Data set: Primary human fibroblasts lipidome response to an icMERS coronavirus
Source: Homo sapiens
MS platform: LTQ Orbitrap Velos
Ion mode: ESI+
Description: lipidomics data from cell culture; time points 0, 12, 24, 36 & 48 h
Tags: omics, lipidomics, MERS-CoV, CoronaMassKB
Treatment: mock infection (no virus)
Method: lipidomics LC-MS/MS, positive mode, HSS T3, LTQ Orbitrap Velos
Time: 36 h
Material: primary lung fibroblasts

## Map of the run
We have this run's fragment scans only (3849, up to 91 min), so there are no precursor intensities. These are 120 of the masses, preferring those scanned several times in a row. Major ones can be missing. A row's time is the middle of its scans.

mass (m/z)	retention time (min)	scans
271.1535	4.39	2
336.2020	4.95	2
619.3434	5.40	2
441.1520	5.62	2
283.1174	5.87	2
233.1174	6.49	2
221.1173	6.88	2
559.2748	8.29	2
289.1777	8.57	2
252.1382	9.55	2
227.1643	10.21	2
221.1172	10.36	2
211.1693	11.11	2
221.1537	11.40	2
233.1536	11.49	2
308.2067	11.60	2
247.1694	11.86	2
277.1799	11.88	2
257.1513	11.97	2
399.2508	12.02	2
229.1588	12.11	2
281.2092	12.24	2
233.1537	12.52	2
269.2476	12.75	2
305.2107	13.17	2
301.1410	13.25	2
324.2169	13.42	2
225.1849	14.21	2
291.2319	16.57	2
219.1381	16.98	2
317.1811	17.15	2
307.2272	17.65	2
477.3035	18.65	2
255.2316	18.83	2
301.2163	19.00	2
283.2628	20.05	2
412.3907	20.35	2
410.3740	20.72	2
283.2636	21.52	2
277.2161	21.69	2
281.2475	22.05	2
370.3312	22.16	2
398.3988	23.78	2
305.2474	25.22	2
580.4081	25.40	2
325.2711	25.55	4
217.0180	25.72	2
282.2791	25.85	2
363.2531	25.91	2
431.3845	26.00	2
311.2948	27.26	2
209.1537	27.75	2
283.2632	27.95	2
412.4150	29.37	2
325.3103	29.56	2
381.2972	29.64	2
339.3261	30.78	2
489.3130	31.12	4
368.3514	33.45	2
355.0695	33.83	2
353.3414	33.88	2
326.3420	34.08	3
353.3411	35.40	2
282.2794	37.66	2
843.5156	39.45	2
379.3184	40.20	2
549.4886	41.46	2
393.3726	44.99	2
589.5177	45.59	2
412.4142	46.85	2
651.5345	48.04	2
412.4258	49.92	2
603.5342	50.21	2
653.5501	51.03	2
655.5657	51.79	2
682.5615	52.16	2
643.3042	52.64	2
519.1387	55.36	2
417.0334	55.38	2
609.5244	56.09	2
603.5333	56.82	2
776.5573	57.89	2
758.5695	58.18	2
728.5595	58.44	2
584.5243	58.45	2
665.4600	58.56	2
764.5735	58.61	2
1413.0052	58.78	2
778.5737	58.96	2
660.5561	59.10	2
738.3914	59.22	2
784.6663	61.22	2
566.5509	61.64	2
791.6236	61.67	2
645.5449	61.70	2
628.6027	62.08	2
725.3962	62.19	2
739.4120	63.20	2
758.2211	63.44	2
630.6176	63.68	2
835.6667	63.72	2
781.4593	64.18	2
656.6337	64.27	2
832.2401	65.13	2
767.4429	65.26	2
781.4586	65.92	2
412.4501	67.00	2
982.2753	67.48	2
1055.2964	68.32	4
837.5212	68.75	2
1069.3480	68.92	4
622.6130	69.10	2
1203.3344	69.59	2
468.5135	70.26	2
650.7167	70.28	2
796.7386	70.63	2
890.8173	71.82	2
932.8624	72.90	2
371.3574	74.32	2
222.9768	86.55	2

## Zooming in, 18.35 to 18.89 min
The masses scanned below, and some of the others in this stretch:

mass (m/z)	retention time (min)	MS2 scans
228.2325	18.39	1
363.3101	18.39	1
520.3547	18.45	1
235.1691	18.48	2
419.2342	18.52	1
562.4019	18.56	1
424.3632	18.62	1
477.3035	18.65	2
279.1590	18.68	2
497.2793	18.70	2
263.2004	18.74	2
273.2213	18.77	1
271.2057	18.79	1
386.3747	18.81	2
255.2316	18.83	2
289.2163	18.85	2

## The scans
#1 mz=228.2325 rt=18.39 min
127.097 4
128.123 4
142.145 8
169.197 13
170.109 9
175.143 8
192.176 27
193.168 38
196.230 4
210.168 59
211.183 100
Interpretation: Tentative composition C14H30NO+. A better scan would help confirm this. Some main peaks are unassigned, so the spectrum may be mixed.

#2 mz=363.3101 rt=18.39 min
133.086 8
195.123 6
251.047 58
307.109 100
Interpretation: The ion is C20H43O5+. A better scan would help confirm this. Some main peaks are unassigned, so the spectrum may be mixed.

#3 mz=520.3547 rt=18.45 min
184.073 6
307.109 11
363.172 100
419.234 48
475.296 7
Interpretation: Likely formula C30H47O4P ([M+NH4]+, ion C30H51NO4P+).
Peak assignments: 184.073 C5H15NO4P+; 307.109 C16H20O4P+; 363.172 C20H28O4P+; 419.234 C24H36O4P+; 475.296 C28H44O4P+ (C2H7N lost)
Candidates for C30H47O4P [M+NH4]+, with the chance of each: bis(2,4-ditert-butylphenyl) ethyl phosphate, CCOP(=O)(Oc1ccc(C(C)(C)C)cc1C(C)(C)C)Oc1ccc(C(C)(C)C)cc1C(C)(C)C 0.39; not listed 0.61

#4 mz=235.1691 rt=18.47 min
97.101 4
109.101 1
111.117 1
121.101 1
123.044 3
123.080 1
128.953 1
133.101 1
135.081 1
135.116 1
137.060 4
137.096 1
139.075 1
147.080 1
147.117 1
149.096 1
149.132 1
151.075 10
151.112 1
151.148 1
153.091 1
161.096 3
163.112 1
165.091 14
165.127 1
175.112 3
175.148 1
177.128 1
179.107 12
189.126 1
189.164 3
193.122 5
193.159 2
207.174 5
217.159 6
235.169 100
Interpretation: Likely formula C15H22O2 ([M+H]+, ion C15H23O2+).
Peak assignments: 97.101 C7H13+; 109.101 C8H13+; 111.117 C8H15+; 121.101 C9H13+; 123.044 C7H7O2+; 123.080 C8H11O+; 133.101 C10H13+; 135.081 C9H11O+; 135.116 C10H15+; 137.060 C8H9O2+ (C7H14 lost); 137.096 C9H13O+ (C6H10O lost); 139.075 C8H11O2+ (C7H12 lost); 147.080 C10H11O+ (C5H12O lost); 147.117 C11H15+ (C4H8O2 lost); 149.096 C10H13O+ (C5H10O lost); 149.132 C11H17+ (C4H6O2 lost); 151.075 C9H11O2+ (C6H12 lost); 151.112 C10H15O+ (C5H8O lost); 151.148 C11H19+ (C4H4O2 lost); 153.091 C9H13O2+ (C6H10 lost); 161.096 C11H13O+ (C4H10O lost); 163.112 C11H15O+ (C4H8O lost); 165.091 C10H13O2+ (C5H10 lost); 165.127 C11H17O+ (C4H6O lost); 175.112 C12H15O+ (C3H8O lost); 175.148 C13H19+ (C2H4O2 lost); 177.128 C12H17O+ (C3H6O lost); 179.107 C11H15O2+ (C4H8 lost); 189.126 C13H17O+ (C2H6O lost); 189.164 C14H21+ (CH2O2 lost); 193.122 C12H17O2+ (C3H6 lost); 193.159 C13H21O+ (C2H2O lost); 207.174 C14H23O+ (CO lost); 217.159 C15H21O+ (H2O lost); 235.169 C15H23O2+ precursor

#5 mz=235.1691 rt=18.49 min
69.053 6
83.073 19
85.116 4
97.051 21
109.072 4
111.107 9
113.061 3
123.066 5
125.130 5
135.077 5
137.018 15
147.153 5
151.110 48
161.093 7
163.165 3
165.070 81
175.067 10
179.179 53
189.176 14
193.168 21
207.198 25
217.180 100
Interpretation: Tentative composition C15H23O2+. Some main peaks are unassigned, so the spectrum may be mixed.

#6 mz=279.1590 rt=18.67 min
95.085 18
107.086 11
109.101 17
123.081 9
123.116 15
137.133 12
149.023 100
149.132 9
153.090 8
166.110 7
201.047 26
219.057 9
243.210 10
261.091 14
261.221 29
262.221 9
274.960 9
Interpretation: Likely formula C16H22O4 ([M+H]+, ion C16H23O4+).
Peak assignments: 95.085 C7H11+; 107.086 C8H11+; 109.101 C8H13+; 123.081 C8H11O+; 123.116 C9H15+; 137.133 C10H17+; 149.023 C8H5O3+; 149.132 C11H17+; 153.090 C9H13O2+

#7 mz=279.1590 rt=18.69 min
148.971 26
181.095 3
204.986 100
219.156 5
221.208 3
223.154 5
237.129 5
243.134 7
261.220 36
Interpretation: The ion is C16H23O4+. A better scan would help confirm this. Some main peaks are unassigned, so the spectrum may be mixed.

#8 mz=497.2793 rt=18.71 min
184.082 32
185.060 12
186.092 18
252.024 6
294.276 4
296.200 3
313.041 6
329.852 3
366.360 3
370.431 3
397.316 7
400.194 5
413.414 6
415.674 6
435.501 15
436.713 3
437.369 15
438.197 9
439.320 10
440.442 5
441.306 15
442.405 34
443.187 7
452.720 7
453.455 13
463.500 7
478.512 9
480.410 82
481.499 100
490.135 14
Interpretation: Tentative composition C24H41N4O5S+. A better scan would help confirm this. Some main peaks are unassigned, so the spectrum may be mixed.

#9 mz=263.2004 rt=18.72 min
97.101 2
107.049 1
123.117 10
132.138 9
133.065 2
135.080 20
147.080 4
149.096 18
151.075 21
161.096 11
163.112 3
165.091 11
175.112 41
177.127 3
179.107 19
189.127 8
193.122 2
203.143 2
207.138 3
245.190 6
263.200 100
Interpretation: The ion is C17H27O2+.
Peak assignments: 97.101 C7H13+; 123.117 C9H15+; 133.065 C9H9O+; 135.080 C9H11O+; 147.080 C10H11O+; 149.096 C10H13O+; 151.075 C9H11O2+; 161.096 C11H13O+; 163.112 C11H15O+; 165.091 C10H13O2+ (C7H14 lost); 175.112 C12H15O+ (C5H12O lost); 177.127 C12H17O+ (C5H10O lost); 179.107 C11H15O2+ (C6H12 lost); 189.127 C13H17O+ (C4H10O lost); 193.122 C12H17O2+ (C5H10 lost); 203.143 C14H19O+ (C3H8O lost); 207.138 C13H19O2+ (C4H8 lost); 245.190 C17H25O+ (H2O lost); 263.200 C17H27O2+ precursor

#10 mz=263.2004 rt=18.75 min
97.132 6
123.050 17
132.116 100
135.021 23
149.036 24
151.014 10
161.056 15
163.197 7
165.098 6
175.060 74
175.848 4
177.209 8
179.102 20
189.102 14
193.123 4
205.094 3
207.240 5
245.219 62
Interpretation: The ion is C17H27O2+. A better scan would help confirm this. Some main peaks are unassigned, so the spectrum may be mixed.

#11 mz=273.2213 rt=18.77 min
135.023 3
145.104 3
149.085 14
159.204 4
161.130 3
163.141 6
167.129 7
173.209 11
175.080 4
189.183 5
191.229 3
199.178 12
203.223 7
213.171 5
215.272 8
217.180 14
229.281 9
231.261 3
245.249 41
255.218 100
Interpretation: The ion is C19H29O+. A better scan would help confirm this. Some main peaks are unassigned, so the spectrum may be mixed.

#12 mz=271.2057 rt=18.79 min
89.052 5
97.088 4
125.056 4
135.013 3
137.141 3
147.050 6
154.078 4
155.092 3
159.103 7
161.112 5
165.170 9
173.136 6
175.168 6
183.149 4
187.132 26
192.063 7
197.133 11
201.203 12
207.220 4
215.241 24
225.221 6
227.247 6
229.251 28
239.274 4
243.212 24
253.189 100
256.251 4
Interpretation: The ion is C19H27O+. Another ion of the same compound would help confirm this. Some main peaks are unassigned, so the spectrum may be mixed.

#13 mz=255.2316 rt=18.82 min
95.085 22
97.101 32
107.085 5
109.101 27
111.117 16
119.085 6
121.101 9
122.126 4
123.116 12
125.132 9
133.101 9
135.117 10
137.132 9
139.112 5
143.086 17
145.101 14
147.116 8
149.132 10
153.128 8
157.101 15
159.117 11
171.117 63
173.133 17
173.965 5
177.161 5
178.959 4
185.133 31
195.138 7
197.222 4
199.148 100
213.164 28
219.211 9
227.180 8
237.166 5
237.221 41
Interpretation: Tentative composition C16H31O2+.

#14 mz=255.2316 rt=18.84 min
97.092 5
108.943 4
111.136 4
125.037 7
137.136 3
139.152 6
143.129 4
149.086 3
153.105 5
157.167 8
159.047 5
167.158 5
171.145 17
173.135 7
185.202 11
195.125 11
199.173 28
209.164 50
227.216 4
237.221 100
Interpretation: Likely formula C16H30O2 ([M+H]+, ion C16H31O2+). Some main peaks are unassigned, so the spectrum may be mixed.

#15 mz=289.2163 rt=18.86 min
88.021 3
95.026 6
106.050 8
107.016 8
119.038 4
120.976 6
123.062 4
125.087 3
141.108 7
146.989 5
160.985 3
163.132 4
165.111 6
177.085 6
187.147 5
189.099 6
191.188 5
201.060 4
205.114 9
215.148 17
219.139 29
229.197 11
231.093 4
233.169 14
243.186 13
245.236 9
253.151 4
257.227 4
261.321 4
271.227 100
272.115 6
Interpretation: The ion is C19H29O2+. A better scan would help confirm this. Some main peaks are unassigned, so the spectrum may be mixed.

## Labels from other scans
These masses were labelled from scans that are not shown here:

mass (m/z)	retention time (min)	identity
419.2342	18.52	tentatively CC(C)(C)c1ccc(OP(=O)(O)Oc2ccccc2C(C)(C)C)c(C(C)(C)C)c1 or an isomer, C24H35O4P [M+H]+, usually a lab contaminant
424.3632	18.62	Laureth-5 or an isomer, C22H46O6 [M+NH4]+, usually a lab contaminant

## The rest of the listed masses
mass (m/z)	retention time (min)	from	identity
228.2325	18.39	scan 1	tentatively C14H30NO+ (the spectrum may be mixed)
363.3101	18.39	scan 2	probably C20H43O5+ (the spectrum may be mixed)
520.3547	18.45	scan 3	probably C30H47O4P [M+NH4]+
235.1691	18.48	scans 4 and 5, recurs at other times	probably C15H22O2 [M+H]+ (perhaps background, or a peak's tail)
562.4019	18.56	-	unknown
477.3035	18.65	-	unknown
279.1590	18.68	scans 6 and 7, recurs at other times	probably C16H22O4 [M+H]+ (perhaps background, or a peak's tail)
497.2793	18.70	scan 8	tentatively C24H41N4O5S+ (the spectrum may be mixed)
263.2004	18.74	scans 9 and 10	C17H27O2+
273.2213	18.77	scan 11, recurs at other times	probably C19H29O+ (the spectrum may be mixed) (perhaps background, or a peak's tail)
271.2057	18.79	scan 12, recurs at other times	probably C19H27O+ (the spectrum may be mixed) (perhaps background, or a peak's tail)
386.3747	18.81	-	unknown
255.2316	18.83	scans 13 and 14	probably C16H30O2 [M+H]+ (the spectrum may be mixed)
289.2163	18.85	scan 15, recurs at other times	probably C19H29O2+ (the spectrum may be mixed) (perhaps background, or a peak's tail)